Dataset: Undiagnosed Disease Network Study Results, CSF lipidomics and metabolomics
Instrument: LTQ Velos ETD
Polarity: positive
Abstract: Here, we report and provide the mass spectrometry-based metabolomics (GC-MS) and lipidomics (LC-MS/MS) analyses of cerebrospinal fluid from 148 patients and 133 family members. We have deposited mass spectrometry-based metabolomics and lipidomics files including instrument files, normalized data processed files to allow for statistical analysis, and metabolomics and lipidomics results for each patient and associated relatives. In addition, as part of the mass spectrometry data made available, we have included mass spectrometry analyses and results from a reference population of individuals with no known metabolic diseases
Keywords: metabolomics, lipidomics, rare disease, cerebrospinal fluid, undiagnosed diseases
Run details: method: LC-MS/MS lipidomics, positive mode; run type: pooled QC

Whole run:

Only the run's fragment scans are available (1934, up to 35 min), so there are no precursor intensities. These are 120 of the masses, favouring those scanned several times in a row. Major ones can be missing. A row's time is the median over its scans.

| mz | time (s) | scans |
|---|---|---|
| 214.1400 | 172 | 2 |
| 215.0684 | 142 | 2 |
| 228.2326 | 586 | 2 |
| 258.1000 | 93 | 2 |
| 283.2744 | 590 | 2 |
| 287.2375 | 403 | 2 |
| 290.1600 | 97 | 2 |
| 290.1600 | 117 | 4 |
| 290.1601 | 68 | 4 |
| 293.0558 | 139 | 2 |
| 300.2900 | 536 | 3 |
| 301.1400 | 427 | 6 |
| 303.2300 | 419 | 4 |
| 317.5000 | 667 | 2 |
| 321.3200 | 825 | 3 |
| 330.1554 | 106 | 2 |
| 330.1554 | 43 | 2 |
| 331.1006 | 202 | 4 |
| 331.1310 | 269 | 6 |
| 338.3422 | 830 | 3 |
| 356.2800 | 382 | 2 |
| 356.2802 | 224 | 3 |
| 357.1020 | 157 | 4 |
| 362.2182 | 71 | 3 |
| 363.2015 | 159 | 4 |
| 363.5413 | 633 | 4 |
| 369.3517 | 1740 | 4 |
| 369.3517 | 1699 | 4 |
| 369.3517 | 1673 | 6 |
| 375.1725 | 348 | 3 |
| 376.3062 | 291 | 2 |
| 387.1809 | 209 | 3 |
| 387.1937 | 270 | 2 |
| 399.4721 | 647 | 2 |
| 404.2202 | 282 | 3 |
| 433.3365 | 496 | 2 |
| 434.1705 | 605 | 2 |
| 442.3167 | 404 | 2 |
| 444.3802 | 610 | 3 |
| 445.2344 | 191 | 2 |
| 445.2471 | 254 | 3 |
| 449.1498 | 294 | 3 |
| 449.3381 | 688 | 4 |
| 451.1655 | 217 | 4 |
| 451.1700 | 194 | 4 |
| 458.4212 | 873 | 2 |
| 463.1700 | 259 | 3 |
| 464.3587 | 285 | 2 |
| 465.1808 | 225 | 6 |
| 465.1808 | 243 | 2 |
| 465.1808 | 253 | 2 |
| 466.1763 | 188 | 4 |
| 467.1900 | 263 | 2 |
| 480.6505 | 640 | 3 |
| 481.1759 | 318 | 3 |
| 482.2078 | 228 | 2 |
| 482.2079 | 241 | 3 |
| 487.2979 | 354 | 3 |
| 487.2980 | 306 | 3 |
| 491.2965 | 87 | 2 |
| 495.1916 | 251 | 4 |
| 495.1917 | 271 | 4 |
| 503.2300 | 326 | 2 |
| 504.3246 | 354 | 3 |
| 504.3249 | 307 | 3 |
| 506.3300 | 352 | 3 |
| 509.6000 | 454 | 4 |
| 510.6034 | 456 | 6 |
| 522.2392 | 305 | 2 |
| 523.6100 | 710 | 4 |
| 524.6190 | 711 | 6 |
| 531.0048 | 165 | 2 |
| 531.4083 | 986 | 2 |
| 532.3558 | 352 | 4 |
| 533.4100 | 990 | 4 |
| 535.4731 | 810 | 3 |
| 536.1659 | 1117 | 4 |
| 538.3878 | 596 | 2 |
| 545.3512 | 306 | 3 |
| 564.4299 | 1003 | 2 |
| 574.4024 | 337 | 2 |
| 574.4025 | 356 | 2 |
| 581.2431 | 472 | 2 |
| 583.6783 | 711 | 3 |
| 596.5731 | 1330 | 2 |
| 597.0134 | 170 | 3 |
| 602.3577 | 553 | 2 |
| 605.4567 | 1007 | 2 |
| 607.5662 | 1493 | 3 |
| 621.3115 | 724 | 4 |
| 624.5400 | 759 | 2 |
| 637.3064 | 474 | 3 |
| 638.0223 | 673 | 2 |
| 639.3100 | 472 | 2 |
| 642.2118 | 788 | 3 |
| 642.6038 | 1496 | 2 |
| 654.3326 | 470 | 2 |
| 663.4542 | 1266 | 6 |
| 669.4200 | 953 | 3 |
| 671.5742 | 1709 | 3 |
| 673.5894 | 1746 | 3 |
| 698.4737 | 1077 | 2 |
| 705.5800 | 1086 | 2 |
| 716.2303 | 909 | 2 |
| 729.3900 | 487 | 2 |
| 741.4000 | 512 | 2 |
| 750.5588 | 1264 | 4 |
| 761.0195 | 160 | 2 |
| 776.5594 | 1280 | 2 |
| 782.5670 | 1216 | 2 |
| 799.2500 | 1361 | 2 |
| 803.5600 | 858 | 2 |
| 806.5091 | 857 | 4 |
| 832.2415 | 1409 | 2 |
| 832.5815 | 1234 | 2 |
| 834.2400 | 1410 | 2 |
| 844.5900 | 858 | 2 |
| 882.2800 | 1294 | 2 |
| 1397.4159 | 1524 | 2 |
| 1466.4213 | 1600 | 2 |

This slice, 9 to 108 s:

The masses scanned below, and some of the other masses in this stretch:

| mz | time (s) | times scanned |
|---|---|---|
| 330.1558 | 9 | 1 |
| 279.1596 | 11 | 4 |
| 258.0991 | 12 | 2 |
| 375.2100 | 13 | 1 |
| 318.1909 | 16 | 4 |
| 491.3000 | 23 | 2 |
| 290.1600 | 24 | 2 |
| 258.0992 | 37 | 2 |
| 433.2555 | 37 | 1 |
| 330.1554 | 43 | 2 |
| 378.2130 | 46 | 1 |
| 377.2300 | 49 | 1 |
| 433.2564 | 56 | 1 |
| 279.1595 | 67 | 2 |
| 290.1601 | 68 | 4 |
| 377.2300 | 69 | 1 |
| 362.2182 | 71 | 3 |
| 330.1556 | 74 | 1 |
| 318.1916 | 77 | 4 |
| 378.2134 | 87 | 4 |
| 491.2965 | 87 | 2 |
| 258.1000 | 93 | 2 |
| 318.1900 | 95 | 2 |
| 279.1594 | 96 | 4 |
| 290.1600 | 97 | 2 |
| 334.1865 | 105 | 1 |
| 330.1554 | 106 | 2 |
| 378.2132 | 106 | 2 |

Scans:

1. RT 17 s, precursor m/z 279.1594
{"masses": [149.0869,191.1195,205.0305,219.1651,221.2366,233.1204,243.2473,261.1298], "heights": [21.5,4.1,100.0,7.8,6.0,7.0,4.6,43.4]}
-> The ion is C16H23O4+. A better scan would help confirm this. Some main peaks are unassigned, so the spectrum may be mixed.

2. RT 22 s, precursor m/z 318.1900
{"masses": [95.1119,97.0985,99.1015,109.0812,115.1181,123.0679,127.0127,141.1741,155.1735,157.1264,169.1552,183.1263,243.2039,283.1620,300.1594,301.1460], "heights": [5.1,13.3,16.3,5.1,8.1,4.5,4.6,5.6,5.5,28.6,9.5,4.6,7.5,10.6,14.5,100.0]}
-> The ion is C15H28NO6+. A better scan would help confirm this. Some main peaks are unassigned, so the spectrum may be mixed.

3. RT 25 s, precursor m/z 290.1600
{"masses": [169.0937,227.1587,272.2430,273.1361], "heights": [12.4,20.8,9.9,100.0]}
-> The ion is C13H24NO6+. A better scan would help confirm this.

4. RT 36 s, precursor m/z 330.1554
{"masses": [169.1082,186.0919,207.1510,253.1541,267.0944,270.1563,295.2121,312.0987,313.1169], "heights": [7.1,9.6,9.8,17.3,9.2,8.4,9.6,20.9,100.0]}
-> Not annotated.

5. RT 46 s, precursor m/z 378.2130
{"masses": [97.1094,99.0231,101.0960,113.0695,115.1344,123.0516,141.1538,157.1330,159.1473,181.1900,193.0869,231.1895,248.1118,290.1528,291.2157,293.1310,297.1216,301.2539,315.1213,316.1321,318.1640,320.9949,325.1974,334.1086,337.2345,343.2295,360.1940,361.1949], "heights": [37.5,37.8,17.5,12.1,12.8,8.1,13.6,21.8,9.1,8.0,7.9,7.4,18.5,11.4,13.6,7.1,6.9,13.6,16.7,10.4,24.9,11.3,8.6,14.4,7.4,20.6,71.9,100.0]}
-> Ion formula probably C17H32NO8+. A better scan would help confirm this. Some main peaks are unassigned, so the spectrum may be mixed.

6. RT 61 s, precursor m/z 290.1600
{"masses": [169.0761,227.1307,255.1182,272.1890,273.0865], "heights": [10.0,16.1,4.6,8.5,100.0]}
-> The ion is C13H24NO6+. A better scan would help confirm this. Some main peaks are unassigned, so the spectrum may be mixed.

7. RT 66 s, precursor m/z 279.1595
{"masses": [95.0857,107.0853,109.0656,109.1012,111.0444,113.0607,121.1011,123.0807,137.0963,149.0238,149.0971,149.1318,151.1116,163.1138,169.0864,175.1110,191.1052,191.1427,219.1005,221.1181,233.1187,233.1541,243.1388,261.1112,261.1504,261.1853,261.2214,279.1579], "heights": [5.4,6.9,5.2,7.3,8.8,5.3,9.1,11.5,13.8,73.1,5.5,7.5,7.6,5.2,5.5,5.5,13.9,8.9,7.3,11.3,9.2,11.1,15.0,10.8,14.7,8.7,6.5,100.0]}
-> C16H23O4+; most likely C16H22O4 as [M+H]+. No structure assigned.
Structure candidates for C16H22O4 [M+H]+, most likely first:
- Dibutyl phthalate, CCCCOC(=O)c1ccccc1C(=O)OCCCC: 0.16
- something else: 0.84
Fragment ions:
- 95.0857: C7H11+
- 107.0853: C8H11+
- 109.0656: C7H9O+
- 109.1012: C8H13+
- 111.0444: C6H7O2+
- 113.0607: C6H9O2+
- 121.1011: C9H13+
- 123.0807: C8H11O+
- 137.0963: C9H13O+
- 149.0238: C8H5O3+
- 149.0971: C10H13O+
- 149.1318: C11H17+
- 151.1116: C10H15O+
- 169.0864: C9H13O3+
- 175.1110: C12H15O+
- 191.1427: C13H19O+
- 219.1005: C13H15O3+
- 221.1181: C13H17O3+
- 233.1187: C14H17O3+
- 233.1541: C15H21O2+
- 243.1388: C16H19O2+
- 261.1504: C16H21O3+
- 279.1579: C16H23O4+ precursor

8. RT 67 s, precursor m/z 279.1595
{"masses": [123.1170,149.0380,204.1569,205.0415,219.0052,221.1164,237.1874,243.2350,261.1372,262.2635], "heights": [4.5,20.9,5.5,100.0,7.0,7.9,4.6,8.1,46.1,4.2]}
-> The ion is C16H23O4+. A better scan would help confirm this. Some main peaks are unassigned, so the spectrum may be mixed.

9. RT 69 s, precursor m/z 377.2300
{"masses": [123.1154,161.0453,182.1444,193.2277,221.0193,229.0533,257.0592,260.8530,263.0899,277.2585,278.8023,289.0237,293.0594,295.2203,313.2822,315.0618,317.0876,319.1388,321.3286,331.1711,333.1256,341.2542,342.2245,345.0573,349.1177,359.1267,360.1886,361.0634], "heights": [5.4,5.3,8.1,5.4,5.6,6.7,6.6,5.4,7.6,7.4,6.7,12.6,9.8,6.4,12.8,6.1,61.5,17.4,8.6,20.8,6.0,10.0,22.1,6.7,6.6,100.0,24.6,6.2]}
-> Ion formula probably C20H34NaO5+. A better scan would help confirm this. Some main peaks are unassigned, so the spectrum may be mixed.

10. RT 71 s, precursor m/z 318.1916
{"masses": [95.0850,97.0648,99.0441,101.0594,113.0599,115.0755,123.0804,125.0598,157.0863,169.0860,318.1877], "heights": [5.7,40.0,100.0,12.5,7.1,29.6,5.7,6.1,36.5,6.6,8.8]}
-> C15H28NO6+; most likely C15H24O6 as [M+NH4]+. No structure assigned.
Fragment ions:
- 95.0850: C7H11+
- 97.0648: C6H9O+
- 99.0441: C5H7O2+
- 101.0594: C5H9O2+
- 113.0599: C6H9O2+
- 115.0755: C6H11O2+
- 123.0804: C8H11O+
- 125.0598: C7H9O2+
- 157.0863: C8H13O3+
- 169.0860: C9H13O3+

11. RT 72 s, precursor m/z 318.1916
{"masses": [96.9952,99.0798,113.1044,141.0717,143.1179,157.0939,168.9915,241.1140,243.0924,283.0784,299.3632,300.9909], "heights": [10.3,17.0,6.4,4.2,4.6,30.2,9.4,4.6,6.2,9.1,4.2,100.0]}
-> The ion is C15H28NO6+. A better scan would help confirm this. Some main peaks are unassigned, so the spectrum may be mixed.

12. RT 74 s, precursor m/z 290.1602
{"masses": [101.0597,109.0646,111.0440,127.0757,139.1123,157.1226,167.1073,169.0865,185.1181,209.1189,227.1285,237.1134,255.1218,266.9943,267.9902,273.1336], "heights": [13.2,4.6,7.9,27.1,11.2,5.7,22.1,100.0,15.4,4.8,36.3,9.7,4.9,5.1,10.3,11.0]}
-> The ion is C13H24NO6+.
Fragment ions:
- 101.0597: C5H9O2+
- 109.0646: C7H9O+
- 111.0440: C6H7O2+
- 127.0757: C7H11O2+
- 139.1123: C9H15O+
- 157.1226: C9H17O2+
- 167.1073: C10H15O2+
- 169.0865: C9H13O3+
- 185.1181: C10H17O3+
- 209.1189: C12H17O3+
- 227.1285: C12H19O4+
- 237.1134: C13H17O4+
- 255.1218: C13H19O5+
- 273.1336: C13H21O6+

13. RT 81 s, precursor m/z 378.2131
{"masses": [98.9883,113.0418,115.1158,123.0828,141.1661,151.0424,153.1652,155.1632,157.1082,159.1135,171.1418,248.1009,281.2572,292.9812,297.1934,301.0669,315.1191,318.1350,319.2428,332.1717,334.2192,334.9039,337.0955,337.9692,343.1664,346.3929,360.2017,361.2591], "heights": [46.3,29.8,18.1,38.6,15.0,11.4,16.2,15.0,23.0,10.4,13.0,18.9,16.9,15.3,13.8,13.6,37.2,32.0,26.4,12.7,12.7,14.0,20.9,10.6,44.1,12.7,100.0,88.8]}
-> Ion formula probably C17H32NO8+. A better scan would help confirm this. Some main peaks are unassigned, so the spectrum may be mixed.

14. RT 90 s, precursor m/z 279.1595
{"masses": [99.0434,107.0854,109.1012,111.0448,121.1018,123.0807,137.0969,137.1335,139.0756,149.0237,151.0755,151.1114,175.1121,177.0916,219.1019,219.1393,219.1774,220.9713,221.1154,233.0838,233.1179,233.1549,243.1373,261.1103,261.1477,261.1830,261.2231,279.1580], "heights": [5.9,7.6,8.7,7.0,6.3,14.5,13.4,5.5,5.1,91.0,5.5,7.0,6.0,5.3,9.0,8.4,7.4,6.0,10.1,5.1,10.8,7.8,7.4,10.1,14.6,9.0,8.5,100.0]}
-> C16H23O4+; most likely C16H22O4 as [M+H]+. No structure assigned.
Structure candidates for C16H22O4 [M+H]+, most likely first:
- Dibutyl phthalate, CCCCOC(=O)c1ccccc1C(=O)OCCCC: 0.27
- bis(prop-1-ynyl) decanedioate, CC#COC(=O)CCCCCCCCC(=O)OC#CC: 0.05
- something else: 0.68
Fragment ions:
- 99.0434: C5H7O2+
- 107.0854: C8H11+
- 109.1012: C8H13+
- 111.0448: C6H7O2+
- 121.1018: C9H13+
- 123.0807: C8H11O+
- 137.0969: C9H13O+
- 137.1335: C10H17+
- 139.0756: C8H11O2+
- 149.0237: C8H5O3+
- 151.0755: C9H11O2+
- 151.1114: C10H15O+
- 175.1121: C12H15O+
- 177.0916: C11H13O2+
- 219.1019: C13H15O3+
- 219.1393: C14H19O2+
- 233.1179: C14H17O3+
- 233.1549: C15H21O2+
- 243.1373: C16H19O2+
- 261.1477: C16H21O3+
- 279.1580: C16H23O4+ precursor

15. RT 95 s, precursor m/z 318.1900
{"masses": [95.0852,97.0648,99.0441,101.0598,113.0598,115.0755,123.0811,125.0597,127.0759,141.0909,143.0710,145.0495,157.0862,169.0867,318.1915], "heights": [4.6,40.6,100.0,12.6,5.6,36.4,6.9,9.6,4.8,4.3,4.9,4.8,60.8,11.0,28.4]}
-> C15H28NO6+; most likely C15H24O6 as [M+NH4]+. No structure assigned.
Fragment ions:
- 95.0852: C7H11+
- 97.0648: C6H9O+
- 99.0441: C5H7O2+
- 101.0598: C5H9O2+
- 113.0598: C6H9O2+
- 115.0755: C6H11O2+
- 123.0811: C8H11O+
- 125.0597: C7H9O2+
- 127.0759: C7H11O2+
- 141.0909: C8H13O2+
- 143.0710: C7H11O3+
- 145.0495: C6H9O4+
- 157.0862: C8H13O3+
- 169.0867: C9H13O3+
- 318.1915: C15H28NO6+ precursor

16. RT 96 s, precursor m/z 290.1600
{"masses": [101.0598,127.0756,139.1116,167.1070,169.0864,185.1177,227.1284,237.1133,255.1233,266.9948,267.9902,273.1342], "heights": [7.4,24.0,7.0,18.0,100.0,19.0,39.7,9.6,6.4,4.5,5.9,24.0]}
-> The ion is C13H24NO6+.
Fragment ions:
- 101.0598: C5H9O2+
- 127.0756: C7H11O2+
- 139.1116: C9H15O+
- 167.1070: C10H15O2+
- 169.0864: C9H13O3+
- 185.1177: C10H17O3+
- 227.1284: C12H19O4+
- 237.1133: C13H17O4+
- 255.1233: C13H19O5+
- 273.1342: C13H21O6+

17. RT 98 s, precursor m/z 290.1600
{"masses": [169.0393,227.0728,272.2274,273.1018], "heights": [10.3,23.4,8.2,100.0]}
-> The ion is C13H24NO6+. A better scan would help confirm this. Some main peaks are unassigned, so the spectrum may be mixed.

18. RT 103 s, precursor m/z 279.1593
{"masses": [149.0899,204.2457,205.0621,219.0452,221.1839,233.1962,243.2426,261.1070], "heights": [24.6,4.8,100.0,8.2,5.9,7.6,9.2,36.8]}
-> The ion is C16H23O4+. A better scan would help confirm this. Some main peaks are unassigned, so the spectrum may be mixed.

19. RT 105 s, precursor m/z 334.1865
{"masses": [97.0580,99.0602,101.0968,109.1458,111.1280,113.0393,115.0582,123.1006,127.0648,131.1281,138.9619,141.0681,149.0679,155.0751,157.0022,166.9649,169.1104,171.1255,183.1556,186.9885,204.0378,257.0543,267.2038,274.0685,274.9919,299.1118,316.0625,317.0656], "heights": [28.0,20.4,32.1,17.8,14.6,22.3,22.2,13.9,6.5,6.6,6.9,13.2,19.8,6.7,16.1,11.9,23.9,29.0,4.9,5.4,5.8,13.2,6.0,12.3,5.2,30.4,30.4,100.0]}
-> Low-mass fragments fit 131.1281 C5H15N4+, 113.0393 C9H5+.

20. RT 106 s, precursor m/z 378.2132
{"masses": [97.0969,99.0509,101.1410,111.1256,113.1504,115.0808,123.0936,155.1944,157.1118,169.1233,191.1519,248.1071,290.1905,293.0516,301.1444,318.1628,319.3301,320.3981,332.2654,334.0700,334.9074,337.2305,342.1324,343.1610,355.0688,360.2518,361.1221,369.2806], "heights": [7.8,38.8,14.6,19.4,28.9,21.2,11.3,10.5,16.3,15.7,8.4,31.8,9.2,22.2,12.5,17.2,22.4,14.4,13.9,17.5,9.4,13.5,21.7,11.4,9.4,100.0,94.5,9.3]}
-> Ion formula probably C18H28N5O4+. A better scan would help confirm this. Some main peaks are unassigned, so the spectrum may be mixed.

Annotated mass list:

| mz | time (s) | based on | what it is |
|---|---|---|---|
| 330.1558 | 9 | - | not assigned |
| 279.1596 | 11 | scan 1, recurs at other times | probably C16H23O4+ (the spectrum may be mixed) (perhaps background, or a peak's tail) |
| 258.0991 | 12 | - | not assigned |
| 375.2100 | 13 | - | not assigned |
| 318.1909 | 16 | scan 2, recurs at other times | probably C15H28NO6+ (the spectrum may be mixed) (perhaps background, or a peak's tail) |
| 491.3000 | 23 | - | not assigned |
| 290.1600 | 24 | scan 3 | probably C13H24NO6+ |
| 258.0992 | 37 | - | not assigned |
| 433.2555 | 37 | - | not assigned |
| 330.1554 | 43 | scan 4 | not assigned |
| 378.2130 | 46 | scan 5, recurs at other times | tentatively C17H32NO8+ (the spectrum may be mixed) (perhaps background, or a peak's tail) |
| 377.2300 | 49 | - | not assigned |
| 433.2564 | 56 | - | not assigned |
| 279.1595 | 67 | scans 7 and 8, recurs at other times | probably C16H22O4 [M+H]+ (perhaps background, or a peak's tail) |
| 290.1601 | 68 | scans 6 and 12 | probably C13H24NO6+ (the spectrum may be mixed) |
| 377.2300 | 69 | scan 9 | tentatively C20H34NaO5+ (the spectrum may be mixed) |
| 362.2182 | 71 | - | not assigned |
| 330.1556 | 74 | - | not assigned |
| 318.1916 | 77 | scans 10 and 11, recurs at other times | probably C15H24O6 [M+NH4]+ (perhaps background, or a peak's tail) |
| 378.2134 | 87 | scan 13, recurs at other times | tentatively C17H32NO8+ (the spectrum may be mixed) (perhaps background, or a peak's tail) |
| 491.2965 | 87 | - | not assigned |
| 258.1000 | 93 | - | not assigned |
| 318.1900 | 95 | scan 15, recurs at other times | probably C15H24O6 [M+NH4]+ (perhaps background, or a peak's tail) |
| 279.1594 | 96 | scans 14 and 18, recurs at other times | probably C16H22O4 [M+H]+ (perhaps background, or a peak's tail) |
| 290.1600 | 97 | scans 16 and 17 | C13H24NO6+ |
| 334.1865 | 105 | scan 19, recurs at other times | not assigned (perhaps background, or a peak's tail) |
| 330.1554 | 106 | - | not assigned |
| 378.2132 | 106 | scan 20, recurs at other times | tentatively C18H28N5O4+ (the spectrum may be mixed) (perhaps background, or a peak's tail) |